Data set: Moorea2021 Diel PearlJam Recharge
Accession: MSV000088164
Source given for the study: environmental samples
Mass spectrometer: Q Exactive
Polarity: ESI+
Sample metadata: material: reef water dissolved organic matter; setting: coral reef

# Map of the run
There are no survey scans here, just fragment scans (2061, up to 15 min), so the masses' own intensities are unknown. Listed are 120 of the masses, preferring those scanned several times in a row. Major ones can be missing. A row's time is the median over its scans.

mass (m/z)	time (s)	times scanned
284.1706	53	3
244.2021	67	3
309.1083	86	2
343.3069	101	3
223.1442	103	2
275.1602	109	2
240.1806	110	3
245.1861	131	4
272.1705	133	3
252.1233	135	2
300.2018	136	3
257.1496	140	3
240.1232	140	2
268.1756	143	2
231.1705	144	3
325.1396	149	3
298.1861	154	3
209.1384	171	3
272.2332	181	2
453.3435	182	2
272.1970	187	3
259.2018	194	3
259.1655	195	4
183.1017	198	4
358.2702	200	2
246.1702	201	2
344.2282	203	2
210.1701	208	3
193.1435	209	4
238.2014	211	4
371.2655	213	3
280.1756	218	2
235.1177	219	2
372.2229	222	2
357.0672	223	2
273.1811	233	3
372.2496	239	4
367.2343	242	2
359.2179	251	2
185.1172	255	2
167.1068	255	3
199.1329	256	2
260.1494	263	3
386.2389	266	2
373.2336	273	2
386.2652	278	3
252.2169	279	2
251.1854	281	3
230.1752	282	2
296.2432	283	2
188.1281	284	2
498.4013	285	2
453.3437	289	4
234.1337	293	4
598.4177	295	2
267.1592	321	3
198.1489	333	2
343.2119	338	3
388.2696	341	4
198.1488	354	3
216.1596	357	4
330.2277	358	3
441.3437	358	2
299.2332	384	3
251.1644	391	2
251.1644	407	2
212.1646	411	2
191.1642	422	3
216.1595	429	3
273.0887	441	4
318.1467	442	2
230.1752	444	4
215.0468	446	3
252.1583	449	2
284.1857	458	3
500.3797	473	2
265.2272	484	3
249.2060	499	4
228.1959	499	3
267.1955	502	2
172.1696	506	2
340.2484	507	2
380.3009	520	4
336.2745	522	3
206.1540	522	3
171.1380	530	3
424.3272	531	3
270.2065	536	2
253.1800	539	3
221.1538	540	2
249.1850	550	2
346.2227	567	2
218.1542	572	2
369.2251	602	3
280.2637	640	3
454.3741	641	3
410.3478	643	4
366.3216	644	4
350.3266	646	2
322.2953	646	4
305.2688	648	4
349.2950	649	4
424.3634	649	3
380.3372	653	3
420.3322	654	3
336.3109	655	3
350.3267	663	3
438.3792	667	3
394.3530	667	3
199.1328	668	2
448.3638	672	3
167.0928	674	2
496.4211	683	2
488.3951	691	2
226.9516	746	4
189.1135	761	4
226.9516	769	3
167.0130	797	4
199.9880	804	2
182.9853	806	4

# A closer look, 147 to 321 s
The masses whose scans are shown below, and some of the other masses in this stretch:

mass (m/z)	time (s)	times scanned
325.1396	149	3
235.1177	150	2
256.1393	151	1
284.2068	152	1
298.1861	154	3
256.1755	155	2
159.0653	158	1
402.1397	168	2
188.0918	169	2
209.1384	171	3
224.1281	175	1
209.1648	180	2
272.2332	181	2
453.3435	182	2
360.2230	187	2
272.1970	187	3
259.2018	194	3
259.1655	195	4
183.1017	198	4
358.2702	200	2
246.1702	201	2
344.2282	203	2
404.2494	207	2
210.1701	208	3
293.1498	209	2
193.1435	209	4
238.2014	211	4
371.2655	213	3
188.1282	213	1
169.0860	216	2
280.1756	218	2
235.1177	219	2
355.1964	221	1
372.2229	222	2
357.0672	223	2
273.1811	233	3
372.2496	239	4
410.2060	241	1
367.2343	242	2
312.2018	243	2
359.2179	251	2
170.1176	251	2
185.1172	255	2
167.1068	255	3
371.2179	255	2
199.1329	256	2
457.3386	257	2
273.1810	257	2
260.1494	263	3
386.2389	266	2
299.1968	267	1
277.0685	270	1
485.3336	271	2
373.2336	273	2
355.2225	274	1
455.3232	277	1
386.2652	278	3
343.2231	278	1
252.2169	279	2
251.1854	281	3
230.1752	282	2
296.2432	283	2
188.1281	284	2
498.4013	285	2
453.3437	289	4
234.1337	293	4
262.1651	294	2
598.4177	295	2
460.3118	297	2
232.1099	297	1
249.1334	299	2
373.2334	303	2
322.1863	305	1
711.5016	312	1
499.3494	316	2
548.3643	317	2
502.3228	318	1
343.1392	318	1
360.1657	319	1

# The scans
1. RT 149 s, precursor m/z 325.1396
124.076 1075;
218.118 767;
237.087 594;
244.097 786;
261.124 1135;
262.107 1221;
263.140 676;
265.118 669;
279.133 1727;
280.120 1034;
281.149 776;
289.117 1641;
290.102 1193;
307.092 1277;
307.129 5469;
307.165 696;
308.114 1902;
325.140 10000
Likely formula C15H20N2O6 ([M+H]+, ion C15H21N2O6+). (p = 0.85).
Assigned peaks:
124.076 C7H10NO+
218.118 C13H16NO2+ loss of C2H5NO4
237.087 C11H13N2O4+ loss of C4H8O2
244.097 C14H14NO3+
261.124 C14H17N2O3+ loss of CH2O2 + H2O
262.107 C14H16NO4+ loss of CH5NO2
263.140 C14H19N2O3+ loss of CH2O3
265.118 C13H17N2O4+ loss of C2H4O2
281.149 C14H21N2O4+ loss of CO2
290.102 C15H16NO5+ loss of H2O + NH3
307.129 C15H19N2O5+ loss of H2O
325.140 C15H21N2O6+ precursor

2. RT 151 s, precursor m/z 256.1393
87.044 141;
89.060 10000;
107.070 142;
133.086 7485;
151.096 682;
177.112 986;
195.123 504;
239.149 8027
Likely formula C9H18O7 ([M+NH4]+, ion C9H22NO7+). (p = 0.78).
Candidates for C9H18O7 [M+NH4]+, with the chance of each:
O=C(O)OCCOCCOCCOCCO: 0.47
other: 0.53
Assigned peaks:
89.060 C4H9O2+ loss of C5H13NO5
133.086 C6H13O3+ loss of C3H9NO4
151.096 C6H15O4+ loss of C3H7NO3
177.112 C8H17O4+ loss of CH5NO3
195.123 C8H19O5+ loss of CH3NO2

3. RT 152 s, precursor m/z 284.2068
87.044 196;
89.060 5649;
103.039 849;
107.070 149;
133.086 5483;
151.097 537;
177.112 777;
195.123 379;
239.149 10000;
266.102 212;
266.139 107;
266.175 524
Tentatively 3,6,9,12,15-Pentaoxaheptadecan-1-ol, CCOCCOCCOCCOCCOCCO (C12H26O6, [M+NH4]+). (p = 0.54).
Candidates for C12H26O6 [M+NH4]+, with the chance of each:
3,6,9,12,15-Pentaoxaheptadecan-1-ol, CCOCCOCCOCCOCCOCCO: 0.54
other: 0.46
Assigned peaks:
89.060 C4H9O2+
103.039 C4H7O3+
133.086 C6H13O3+
151.097 C6H15O4+ loss of C6H15NO2
239.149 C10H23O6+ loss of C2H7N

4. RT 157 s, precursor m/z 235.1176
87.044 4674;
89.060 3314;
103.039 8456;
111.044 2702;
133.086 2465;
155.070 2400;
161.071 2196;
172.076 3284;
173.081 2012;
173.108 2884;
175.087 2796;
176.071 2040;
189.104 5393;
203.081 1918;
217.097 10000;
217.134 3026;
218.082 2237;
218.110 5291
Tentative composition C10H19O6+. A better scan would help confirm this.

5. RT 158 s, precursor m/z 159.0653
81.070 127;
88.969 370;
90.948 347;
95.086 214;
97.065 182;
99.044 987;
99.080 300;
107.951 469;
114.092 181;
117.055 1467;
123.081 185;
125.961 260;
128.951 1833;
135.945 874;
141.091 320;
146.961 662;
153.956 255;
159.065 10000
Likely formula C7H10O4 ([M+H]+, ion C7H11O4+).

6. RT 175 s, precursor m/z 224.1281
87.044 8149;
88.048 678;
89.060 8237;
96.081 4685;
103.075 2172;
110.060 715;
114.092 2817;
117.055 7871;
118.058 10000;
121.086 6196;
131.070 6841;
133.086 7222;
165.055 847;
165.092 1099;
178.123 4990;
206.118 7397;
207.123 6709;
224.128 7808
Composition C12H18NO3+; not identified further. (p = 1.00).
Assigned peaks:
87.044 C4H7O2+ loss of C8H11NO
96.081 C6H10N+ loss of C6H8O3
103.075 C5H11O2+ loss of C7H7NO
110.060 C6H8NO+ loss of C6H10O2
114.092 C6H12NO+ loss of C6H6O2
117.055 C5H9O3+ loss of C7H9N
121.086 C5H13O3+ loss of C7H5N
131.070 C6H11O3+ loss of C6H7N
165.055 C9H9O3+ loss of C3H9N
165.092 C10H13O2+ loss of C2H5NO
178.123 C11H16NO+ loss of CH2O2
206.118 C12H16NO2+ loss of H2O
224.128 C12H18NO3+ precursor

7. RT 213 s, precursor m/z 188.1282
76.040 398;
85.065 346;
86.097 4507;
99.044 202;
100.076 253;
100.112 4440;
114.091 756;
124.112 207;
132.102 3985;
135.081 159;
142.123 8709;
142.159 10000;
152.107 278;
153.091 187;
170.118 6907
Likely formula C9H17NO3 ([M+H]+, ion C9H18NO3+). (p = 0.91). Likely class: Carboxylic acids and derivatives.
Assigned peaks:
86.097 C5H12N+ loss of C4H6O3
100.112 C6H14N+ loss of C3H4O3
114.091 C6H12NO+ loss of C3H6O2
132.102 C6H14NO2+ loss of C3H4O
142.123 C8H16NO+ loss of CH2O2
170.118 C9H16NO2+ loss of H2O

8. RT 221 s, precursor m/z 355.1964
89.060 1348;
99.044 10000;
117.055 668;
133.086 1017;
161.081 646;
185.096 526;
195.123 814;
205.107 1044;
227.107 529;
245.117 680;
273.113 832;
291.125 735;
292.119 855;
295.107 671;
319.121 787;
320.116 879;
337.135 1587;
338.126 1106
Tentatively O=C(O)CCOCCOCCOCCOCCOCCOCCO (C15H30O9, [M+H]+). A better scan would help confirm this. (p = 0.62).
Candidates for C15H30O9 [M+H]+, with the chance of each:
O=C(O)CCOCCOCCOCCOCCOCCOCCO: 0.62
other: 0.38
Assigned peaks:
89.060 C4H9O2+
99.044 C5H7O2+
117.055 C5H9O3+
133.086 C6H13O3+
161.081 C7H13O4+ loss of C8H18O5
185.096 C13H13O+
195.123 C8H19O5+ loss of C7H12O4
205.107 C9H17O5+ loss of C6H14O4

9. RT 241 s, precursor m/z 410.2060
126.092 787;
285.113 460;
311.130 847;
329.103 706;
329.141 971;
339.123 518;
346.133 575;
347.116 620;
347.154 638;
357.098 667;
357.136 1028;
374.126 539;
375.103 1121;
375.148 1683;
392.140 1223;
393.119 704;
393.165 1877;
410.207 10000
Tentative composition C18H33KN3O5+. Another ion of the same compound would help confirm this.

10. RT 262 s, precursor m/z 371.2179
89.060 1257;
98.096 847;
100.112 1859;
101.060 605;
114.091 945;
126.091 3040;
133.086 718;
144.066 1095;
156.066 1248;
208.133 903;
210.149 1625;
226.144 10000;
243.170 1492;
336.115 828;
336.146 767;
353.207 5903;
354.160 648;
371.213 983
Tentative composition C18H31N2O6+. (p = 0.80).
Assigned peaks:
89.060 C4H9O2+
98.096 C6H12N+
100.112 C6H14N+
101.060 C5H9O2+
114.091 C6H12NO+
126.091 C7H12NO+
133.086 C6H13O3+
144.066 C6H10NO3+
156.066 C7H10NO3+
208.133 C12H18NO2+ loss of C6H13NO4
210.149 C12H20NO2+ loss of C6H11NO4
226.144 C12H20NO3+ loss of C6H11NO3
243.170 C12H23N2O3+ loss of C6H8O3
353.207 C18H29N2O5+ loss of H2O

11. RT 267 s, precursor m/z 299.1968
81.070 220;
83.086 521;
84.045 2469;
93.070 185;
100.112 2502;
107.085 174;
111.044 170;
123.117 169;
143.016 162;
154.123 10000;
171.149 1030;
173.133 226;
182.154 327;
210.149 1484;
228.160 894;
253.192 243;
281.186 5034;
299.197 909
Likely formula C15H26N2O4 ([M+H]+, ion C15H27N2O4+). (p = 0.87).
Candidates for C15H26N2O4 [M+H]+, with the chance of each:
C=CC(=O)NCCCCCCNC(=O)CCCCC(=O)O (in silico): 0.10
other: 0.90
Assigned peaks:
83.086 C6H11+
84.045 C4H6NO+
100.112 C6H14N+ loss of C9H13NO4
154.123 C9H16NO+ loss of C6H11NO3
171.149 C9H19N2O+ loss of C6H8O3
210.149 C12H20NO2+ loss of C3H7NO2
228.160 C12H22NO3+ loss of C3H5NO
281.186 C15H25N2O3+ loss of H2O
299.197 C15H27N2O4+ precursor

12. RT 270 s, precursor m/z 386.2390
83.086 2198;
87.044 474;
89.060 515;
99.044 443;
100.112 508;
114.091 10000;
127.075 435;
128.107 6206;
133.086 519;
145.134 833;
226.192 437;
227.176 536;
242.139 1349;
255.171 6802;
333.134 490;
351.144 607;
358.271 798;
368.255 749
Composition C16H36NO9+; not identified further. A better scan would help confirm this. (p = 0.98).
Assigned peaks:
83.086 C6H11+
87.044 C4H7O2+
89.060 C4H9O2+
99.044 C5H7O2+
127.075 C7H11O2+
133.086 C6H13O3+

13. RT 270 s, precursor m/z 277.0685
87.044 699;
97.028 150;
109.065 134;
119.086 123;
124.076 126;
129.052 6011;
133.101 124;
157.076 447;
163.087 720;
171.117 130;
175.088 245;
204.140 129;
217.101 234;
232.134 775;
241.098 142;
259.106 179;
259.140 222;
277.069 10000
Likely formula C12H14O6 ([M+Na]+, ion C12H14NaO6+). (p = 0.96).
Candidates for C12H14O6 [M+Na]+, with the chance of each:
2-[2-(2-hydroxyethoxy)ethoxycarbonyl]benzoic acid, O=C(O)c1ccccc1C(=O)OCCOCCO: 0.27
other: 0.73
Assigned peaks:
87.044 C4H7O2+ loss of C8H7NaO4
129.052 C4H10NaO3+ loss of C8H4O3
277.069 C12H14NaO6+ precursor

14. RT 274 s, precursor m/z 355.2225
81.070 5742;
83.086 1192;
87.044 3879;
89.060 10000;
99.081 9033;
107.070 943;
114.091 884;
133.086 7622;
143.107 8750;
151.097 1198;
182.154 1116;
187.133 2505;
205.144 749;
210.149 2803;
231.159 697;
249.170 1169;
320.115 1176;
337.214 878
Tentative composition C18H31N2O5+. (p = 0.82).
Assigned peaks:
81.070 C6H9+
83.086 C6H11+
87.044 C4H7O2+
99.081 C6H11O+
107.070 C4H11O3+
114.091 C6H12NO+
143.107 C8H15O2+
151.097 C6H15O4+
182.154 C11H20NO+ loss of C7H11NO4
187.133 C10H19O3+ loss of C8H12N2O2
205.144 C10H21O4+ loss of C8H10N2O
210.149 C12H20NO2+ loss of C6H11NO3
231.159 C12H23O4+ loss of C6H8N2O
249.170 C12H25O5+ loss of C6H6N2

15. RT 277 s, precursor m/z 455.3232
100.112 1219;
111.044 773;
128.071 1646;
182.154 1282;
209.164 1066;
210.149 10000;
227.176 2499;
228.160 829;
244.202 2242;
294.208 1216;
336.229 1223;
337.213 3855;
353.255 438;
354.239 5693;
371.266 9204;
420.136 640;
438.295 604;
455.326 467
Likely formula C23H42N4O5 ([M+H]+, ion C23H43N4O5+). (p = 0.90).
Assigned peaks:
100.112 C6H14N+
111.044 C6H7O2+
128.071 C6H10NO2+
182.154 C11H20NO+
209.164 C12H21N2O+
210.149 C12H20NO2+
227.176 C12H23N2O2+
228.160 C12H22NO3+
244.202 C12H26N3O2+
336.229 C18H30N3O3+ loss of C5H13NO2
337.213 C18H29N2O4+ loss of C5H14N2O
353.255 C18H33N4O3+ loss of C5H10O2
354.239 C18H32N3O4+ loss of C5H11NO
371.266 C18H35N4O4+ loss of C5H8O
455.326 C23H43N4O5+ precursor

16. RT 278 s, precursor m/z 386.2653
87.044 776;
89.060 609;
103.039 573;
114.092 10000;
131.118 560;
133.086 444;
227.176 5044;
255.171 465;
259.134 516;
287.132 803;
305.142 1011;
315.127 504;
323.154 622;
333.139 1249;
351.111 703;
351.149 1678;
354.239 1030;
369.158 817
Likely formula C19H35N3O5 ([M+H]+, ion C19H36N3O5+). (p = 0.87).
Assigned peaks:
87.044 C4H7O2+
103.039 C4H7O3+
114.092 C6H12NO+
131.118 C6H15N2O+
227.176 C12H23N2O2+ loss of C7H13NO3
255.171 C13H23N2O3+ loss of C6H13NO2
354.239 C18H32N3O4+ loss of CH4O

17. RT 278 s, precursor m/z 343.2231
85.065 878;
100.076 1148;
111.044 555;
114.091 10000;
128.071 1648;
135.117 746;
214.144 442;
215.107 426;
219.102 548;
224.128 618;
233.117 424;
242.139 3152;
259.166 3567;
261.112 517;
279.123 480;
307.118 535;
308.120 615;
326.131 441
Likely formula C17H30N2O5 ([M+H]+, ion C17H31N2O5+). (p = 0.92).
Assigned peaks:
85.065 C5H9O+
100.076 C5H10NO+
111.044 C6H7O2+
114.091 C6H12NO+
128.071 C6H10NO2+
135.117 C10H15+
214.144 C11H20NO3+ loss of C6H11NO2
215.107 C14H15O2+
224.128 C12H18NO3+ loss of C5H13NO2
233.117 C14H17O3+
242.139 C12H20NO4+ loss of C5H11NO
259.166 C12H23N2O4+ loss of C5H8O

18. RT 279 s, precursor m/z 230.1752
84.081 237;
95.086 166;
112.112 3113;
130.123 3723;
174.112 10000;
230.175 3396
Likely Icaridin, CCC(C)OC(=O)N1CCCCC1CCO (C12H23NO3, [M+H]+). (p = 0.81).
Candidates for C12H23NO3 [M+H]+, with the chance of each:
Icaridin, CCC(C)OC(=O)N1CCCCC1CCO: 0.81
other: 0.19
Assigned peaks:
112.112 C7H14N+ loss of C5H10O3
130.123 C7H16NO+ (piece *N1CCCCC1CCO)
174.112 C8H16NO3+ (piece *OC(=O)N1CCCCC1CCO)
230.175 C12H24NO3+ precursor

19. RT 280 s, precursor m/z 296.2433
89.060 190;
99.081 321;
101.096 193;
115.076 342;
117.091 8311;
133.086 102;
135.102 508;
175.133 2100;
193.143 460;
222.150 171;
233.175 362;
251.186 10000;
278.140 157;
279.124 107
Tentatively CCOCC(C)OCC(C)OCC(C)OCC(C)O (C14H30O5, [M+NH4]+). (p = 0.62). Likely class: Organooxygen compounds.
Candidates for C14H30O5 [M+NH4]+, with the chance of each:
CCOCC(C)OCC(C)OCC(C)OCC(C)O: 0.62
2-[2-[2-(2-ethoxypropoxy)propoxy]propoxy]propan-1-ol, CCOC(C)COC(C)COC(C)COC(C)CO: 0.06
other: 0.32
Assigned peaks:
117.091 C6H13O2+
135.102 C6H15O3+ loss of C8H19NO2
193.143 C9H21O4+ loss of C5H13NO
251.186 C12H27O5+ loss of C2H7N

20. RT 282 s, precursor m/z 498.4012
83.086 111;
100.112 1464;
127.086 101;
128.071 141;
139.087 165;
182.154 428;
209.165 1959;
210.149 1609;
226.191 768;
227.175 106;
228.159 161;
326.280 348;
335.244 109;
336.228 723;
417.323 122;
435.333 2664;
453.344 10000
Tentative composition C25H56NO8+. This spectrum alone may not be enough to confirm it. (p = 0.60).
Candidates for C25H52O8 [M+NH4]+, with the chance of each:
CCCCCCCCCCCOCCOCCOCCOCCOCCOCCOCCO: 0.35
other: 0.65
Assigned peaks:
182.154 C11H20NO+
210.149 C12H20NO2+
435.333 C23H47O7+
453.344 C23H49O8+ loss of C2H7N

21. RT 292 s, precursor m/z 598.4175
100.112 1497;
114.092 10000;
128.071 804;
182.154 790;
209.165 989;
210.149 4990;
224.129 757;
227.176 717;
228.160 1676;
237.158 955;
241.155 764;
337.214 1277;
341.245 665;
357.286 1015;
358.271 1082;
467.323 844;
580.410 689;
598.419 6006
Likely formula C30H55N5O7 ([M+H]+, ion C30H56N5O7+). (p = 0.88).
Assigned peaks:
100.112 C6H14N+
114.092 C6H12NO+
128.071 C6H10NO2+
182.154 C11H20NO+
209.165 C12H21N2O+
210.149 C12H20NO2+
224.129 C12H18NO3+
227.176 C12H23N2O2+
228.160 C12H22NO3+
241.155 C12H21N2O3+
357.286 C18H37N4O3+
358.271 C18H36N3O4+
467.323 C24H43N4O5+ loss of C6H13NO2
598.419 C30H56N5O7+ precursor

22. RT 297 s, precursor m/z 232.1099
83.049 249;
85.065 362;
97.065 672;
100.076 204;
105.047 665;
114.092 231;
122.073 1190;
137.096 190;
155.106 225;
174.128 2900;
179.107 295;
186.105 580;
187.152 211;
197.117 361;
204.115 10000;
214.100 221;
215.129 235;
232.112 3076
Composition C11H19ClNO2+; not identified further. (p = 0.91).
Assigned peaks:
97.065 C6H9O+ loss of C5H10ClNO
105.047 C5H10Cl+ loss of C6H9NO2
122.073 C5H13ClN+ loss of C6H6O2
186.105 C10H17ClN+ loss of CH2O2
204.115 C10H19ClNO+ loss of CO
232.112 C11H19ClNO2+ precursor

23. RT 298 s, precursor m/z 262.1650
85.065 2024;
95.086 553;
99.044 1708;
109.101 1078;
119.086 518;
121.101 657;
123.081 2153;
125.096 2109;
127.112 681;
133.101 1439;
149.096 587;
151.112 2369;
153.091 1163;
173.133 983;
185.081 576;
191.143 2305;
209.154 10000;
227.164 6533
Composition C12H24NO5+; not identified further. A better scan would help confirm this.

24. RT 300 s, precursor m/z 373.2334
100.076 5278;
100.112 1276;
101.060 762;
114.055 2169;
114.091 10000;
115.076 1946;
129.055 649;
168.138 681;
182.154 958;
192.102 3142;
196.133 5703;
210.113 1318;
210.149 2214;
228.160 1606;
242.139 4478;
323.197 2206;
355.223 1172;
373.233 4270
[M+H]+ of C18H32N2O6; a weak lead is O=C(O)CCCCCNC(=O)CCCCC(=O)NCCCCCC(=O)O or something close to it. (p = 0.52).
Assigned peaks:
100.076 C5H10NO+
100.112 C6H14N+
101.060 C5H9O2+
114.055 C5H8NO2+
114.091 C6H12NO+
115.076 C6H11O2+
129.055 C6H9O3+
168.138 C10H18NO+
182.154 C11H20NO+ loss of C7H13NO5
192.102 C11H14NO2+
196.133 C11H18NO2+ loss of C7H15NO4
210.113 C11H16NO3+ loss of C7H17NO3
210.149 C12H20NO2+ loss of C6H13NO4
228.160 C12H22NO3+ loss of C6H11NO3
242.139 C12H20NO4+ loss of C6H13NO2
323.197 C17H27N2O4+
355.223 C18H31N2O5+ loss of H2O
373.233 C18H33N2O6+ precursor

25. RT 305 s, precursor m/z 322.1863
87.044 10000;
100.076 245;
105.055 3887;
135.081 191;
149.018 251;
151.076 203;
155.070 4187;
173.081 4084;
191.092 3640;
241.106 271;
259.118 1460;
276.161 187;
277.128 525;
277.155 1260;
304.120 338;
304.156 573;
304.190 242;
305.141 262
Likely formula C14H24O7 ([M+NH4]+, ion C14H28NO7+). (p = 0.96).
Candidates for C14H24O7 [M+NH4]+, with the chance of each:
CCOC(=O)CC(C)OC(=O)CC(C)OC(=O)CC(C)O: 0.17
other: 0.83
Assigned peaks:
87.044 C4H7O2+
105.055 C4H9O3+
155.070 C8H11O3+
173.081 C8H13O4+ loss of C6H15NO3
191.092 C8H15O5+ loss of C6H13NO2
259.118 C12H19O6+
277.128 C12H21O7+ loss of C2H7N

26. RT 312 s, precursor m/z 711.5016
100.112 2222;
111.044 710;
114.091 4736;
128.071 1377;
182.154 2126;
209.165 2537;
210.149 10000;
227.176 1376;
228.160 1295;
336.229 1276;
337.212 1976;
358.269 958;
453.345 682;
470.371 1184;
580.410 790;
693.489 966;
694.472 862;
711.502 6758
Likely formula C36H66N6O8 ([M+H]+, ion C36H67N6O8+). (p = 0.72).
Assigned peaks:
100.112 C6H14N+
111.044 C6H7O2+
114.091 C6H12NO+
128.071 C6H10NO2+
182.154 C11H20NO+
209.165 C12H21N2O+
210.149 C12H20NO2+
227.176 C12H23N2O2+
228.160 C12H22NO3+
336.229 C18H30N3O3+
337.212 C18H29N2O4+
470.371 C24H48N5O4+
693.489 C36H65N6O7+ loss of H2O
711.502 C36H67N6O8+ precursor

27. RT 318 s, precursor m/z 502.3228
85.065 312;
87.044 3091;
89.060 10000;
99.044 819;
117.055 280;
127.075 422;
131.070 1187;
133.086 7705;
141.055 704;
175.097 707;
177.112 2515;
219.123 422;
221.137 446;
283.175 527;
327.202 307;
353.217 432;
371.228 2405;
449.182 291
Composition C22H48NO11+; not identified further. (p = 1.00).
Candidates, with the chance of each:
NCCOCCOCCOCCOCCOCCOCCOCCOCCOCCOCCO as [M+H]+: 0.14
C=COCCOCCOCCOCCOCCOCCOCCOCCOCCOCCO as [M+NH4]+: 0.14
1,4,7,10,13,16,19,22,25,28,31-undecaoxacyclotritriacontane, C1COCCOCCOCCOCCOCCOCCOCCOCCOCCOCCO1 as [M+NH4]+: 0.06
CC(C)(C)OC(=O)COCCOCCOCCOCCOCCOCCOCCOCCO as [M+NH4]+: 0.03
other: 0.63
Assigned peaks:
87.044 C4H7O2+
89.060 C4H9O2+
99.044 C5H7O2+
127.075 C7H11O2+
131.070 C6H11O3+
133.086 C6H13O3+
141.055 C7H9O3+
175.097 C8H15O4+
177.112 C8H17O4+
219.123 C10H19O5+
283.175 C12H27O7+
353.217 C16H33O8+ loss of C6H15NO3
371.228 C16H35O9+ loss of C6H13NO2

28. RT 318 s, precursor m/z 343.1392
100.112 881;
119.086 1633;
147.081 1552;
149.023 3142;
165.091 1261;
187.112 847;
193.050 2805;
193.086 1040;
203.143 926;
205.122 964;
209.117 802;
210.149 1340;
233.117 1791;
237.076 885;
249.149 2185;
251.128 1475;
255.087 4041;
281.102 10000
[M+H]+ of C16H22O8; a weak lead is bis[2-(2-hydroxyethoxy)ethyl] benzene-1,4-dicarboxylate, O=C(OCCOCCO)c1ccc(C(=O)OCCOCCO)cc1 or something close to it. (p = 0.51). Likely class: Benzene and substituted derivatives.
Candidates for C16H22O8 [M+H]+, with the chance of each:
bis[2-(2-hydroxyethoxy)ethyl] benzene-1,4-dicarboxylate, O=C(OCCOCCO)c1ccc(C(=O)OCCOCCO)cc1: 0.27
bis[2-(2-hydroxyethoxy)ethyl] benzene-1,3-dicarboxylate, O=C(OCCOCCO)c1cccc(C(=O)OCCOCCO)c1: 0.06
other: 0.67
Assigned peaks:
119.086 C9H11+
147.081 C10H11O+ loss of C6H12O7
149.023 C8H5O3+ loss of C8H18O5
165.091 C10H13O2+ loss of C6H10O6
187.112 C13H15O+ loss of C3H8O7
193.050 C10H9O4+ loss of C6H14O4
193.086 C11H13O3+ loss of C5H10O5
203.143 C14H19O+ loss of C2H4O7
205.122 C13H17O2+ loss of C3H6O6
209.117 C12H17O3+ loss of C4H6O5
233.117 C14H17O3+ loss of C2H6O5
237.076 C12H13O5+ loss of C4H10O3
251.128 C14H19O4+ loss of C2H4O4
255.087 C12H15O6+ loss of C4H8O2
281.102 C14H17O6+ loss of C2H6O2

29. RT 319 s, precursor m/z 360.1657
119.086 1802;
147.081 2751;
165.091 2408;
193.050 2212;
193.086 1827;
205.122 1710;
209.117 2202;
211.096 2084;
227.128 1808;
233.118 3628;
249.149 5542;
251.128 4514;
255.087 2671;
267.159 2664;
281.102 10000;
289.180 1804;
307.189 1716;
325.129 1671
Comes out with scan 28, and together they fit one molecule, C16H22O8, as [M+H]+ there and [M+NH4]+ here. The ion is then C16H26NO8+.
Assigned peaks:
119.086 C9H11+
147.081 C10H11O+
165.091 C10H13O2+ loss of C6H13NO6
193.050 C10H9O4+
193.086 C11H13O3+ loss of C5H13NO5
205.122 C13H17O2+ loss of C3H9NO6
209.117 C12H17O3+ loss of C4H9NO5
211.096 C11H15O4+ loss of C5H11NO4
227.128 C12H19O4+ loss of C4H7NO4
233.118 C14H17O3+
249.149 C15H21O3+ loss of CH5NO5
251.128 C14H19O4+ loss of C2H7NO4
255.087 C12H15O6+ loss of C4H11NO2
267.159 C15H23O4+ loss of CH3NO4
281.102 C14H17O6+
325.129 C16H21O7+ loss of H2O + NH3

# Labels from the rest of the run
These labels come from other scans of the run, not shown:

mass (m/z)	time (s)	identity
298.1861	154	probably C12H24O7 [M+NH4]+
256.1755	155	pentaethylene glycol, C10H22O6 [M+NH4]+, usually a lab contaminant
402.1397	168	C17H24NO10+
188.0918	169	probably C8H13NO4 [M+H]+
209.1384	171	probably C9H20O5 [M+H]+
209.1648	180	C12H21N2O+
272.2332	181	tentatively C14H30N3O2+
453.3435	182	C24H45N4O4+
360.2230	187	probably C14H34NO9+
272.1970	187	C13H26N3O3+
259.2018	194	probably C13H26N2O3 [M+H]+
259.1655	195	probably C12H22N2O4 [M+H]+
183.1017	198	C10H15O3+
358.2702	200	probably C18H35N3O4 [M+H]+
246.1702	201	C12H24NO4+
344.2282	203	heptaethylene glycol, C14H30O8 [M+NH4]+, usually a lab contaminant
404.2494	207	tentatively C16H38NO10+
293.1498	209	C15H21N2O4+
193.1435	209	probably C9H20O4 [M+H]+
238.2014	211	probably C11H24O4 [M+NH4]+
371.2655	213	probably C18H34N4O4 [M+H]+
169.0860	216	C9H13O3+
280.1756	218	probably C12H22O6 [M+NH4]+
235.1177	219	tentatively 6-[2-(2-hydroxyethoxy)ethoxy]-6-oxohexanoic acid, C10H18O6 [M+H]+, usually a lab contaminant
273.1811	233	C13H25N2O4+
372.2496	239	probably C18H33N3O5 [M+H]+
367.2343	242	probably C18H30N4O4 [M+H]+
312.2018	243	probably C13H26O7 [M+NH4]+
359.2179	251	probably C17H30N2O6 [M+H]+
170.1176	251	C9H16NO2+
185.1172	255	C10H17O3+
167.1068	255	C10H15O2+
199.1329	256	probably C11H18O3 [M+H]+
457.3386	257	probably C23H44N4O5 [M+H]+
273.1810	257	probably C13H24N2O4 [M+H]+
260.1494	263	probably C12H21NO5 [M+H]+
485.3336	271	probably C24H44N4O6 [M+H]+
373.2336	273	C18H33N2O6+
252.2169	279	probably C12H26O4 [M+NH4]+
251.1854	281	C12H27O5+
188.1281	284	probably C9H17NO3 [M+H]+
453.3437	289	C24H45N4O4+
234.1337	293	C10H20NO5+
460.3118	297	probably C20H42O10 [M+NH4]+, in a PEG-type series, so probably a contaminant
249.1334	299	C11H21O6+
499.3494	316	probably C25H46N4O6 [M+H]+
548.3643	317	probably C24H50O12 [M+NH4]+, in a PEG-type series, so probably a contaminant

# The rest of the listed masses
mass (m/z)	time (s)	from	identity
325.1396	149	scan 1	probably C15H20N2O6 [M+H]+
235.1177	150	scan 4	tentatively C10H19O6+
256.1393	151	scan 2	probably C9H18O7 [M+NH4]+
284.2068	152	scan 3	tentatively 3,6,9,12,15-Pentaoxaheptadecan-1-ol, C12H26O6 [M+NH4]+, usually a lab contaminant
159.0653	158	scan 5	probably C7H10O4 [M+H]+
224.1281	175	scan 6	C12H18NO3+
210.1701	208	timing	probably [M+NH4]+ of the molecule that gives 193.1435 (C9H20O4)
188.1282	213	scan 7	probably C9H17NO3 [M+H]+
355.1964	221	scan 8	tentatively O=C(O)CCOCCOCCOCCOCCOCCOCCO, C15H30O9 [M+H]+, usually a lab contaminant
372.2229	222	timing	probably [M+NH4]+ of the molecule that gives 355.1964 (tentatively O=C(O)CCOCCOCCOCCOCCOCCOCCO), usually a lab contaminant
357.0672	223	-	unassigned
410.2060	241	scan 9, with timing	probably [M+K]+ of the molecule that gives 372.2496 (C18H33N3O5)
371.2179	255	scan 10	tentatively C18H31N2O6+
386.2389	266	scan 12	probably C16H36NO9+, in a PEG-type series, so probably a contaminant
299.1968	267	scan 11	probably C15H26N2O4 [M+H]+
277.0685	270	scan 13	probably C12H14O6 [M+Na]+
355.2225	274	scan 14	tentatively C18H31N2O5+
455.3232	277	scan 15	probably C23H42N4O5 [M+H]+
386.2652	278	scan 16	probably C19H35N3O5 [M+H]+
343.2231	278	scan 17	probably C17H30N2O5 [M+H]+
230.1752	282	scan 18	likely Icaridin, C12H23NO3 [M+H]+
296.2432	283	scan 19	tentatively CCOCC(C)OCC(C)OCC(C)OCC(C)O, C14H30O5 [M+NH4]+, usually a lab contaminant
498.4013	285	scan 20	tentatively C25H56NO8+
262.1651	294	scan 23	probably C12H24NO5+
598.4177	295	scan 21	probably C30H55N5O7 [M+H]+
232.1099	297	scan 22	C11H19ClNO2+
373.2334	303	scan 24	tentatively O=C(O)CCCCCNC(=O)CCCCC(=O)NCCCCCC(=O)O or an isomer, C18H32N2O6 [M+H]+, usually a lab contaminant
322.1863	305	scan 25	probably C14H24O7 [M+NH4]+
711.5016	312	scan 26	probably C36H66N6O8 [M+H]+
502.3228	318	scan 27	C22H48NO11+, in a PEG-type series, so probably a contaminant
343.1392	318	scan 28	tentatively bis[2-(2-hydroxyethoxy)ethyl] benzene-1,4-dicarboxylate or an isomer, C16H22O8 [M+H]+, usually a lab contaminant
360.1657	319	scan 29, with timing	probably [M+NH4]+ of the molecule that gives 343.1392 (C16H22O8), usually a lab contaminant

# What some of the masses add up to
- At 209 s, 2 masses probably come from one molecule, C9H20O4: 193.1435 [M+H]+ and 210.1701 [M+NH4]+.
- At 221 s, 2 masses probably come from one molecule, tentatively O=C(O)CCOCCOCCOCCOCCOCCOCCO (C15H30O9), usually a lab contaminant: 355.1964 [M+H]+ and 372.2229 [M+NH4]+.
- At 239 s, 2 masses probably come from one molecule, C18H33N3O5: 372.2496 [M+H]+ and 410.2060 [M+K]+.
- At 318 s, 2 masses probably come from one molecule, tentatively bis[2-(2-hydroxyethoxy)ethyl] benzene-1,4-dicarboxylate or an isomer (C16H22O8), usually a lab contaminant: 343.1392 [M+H]+ and 360.1657 [M+NH4]+.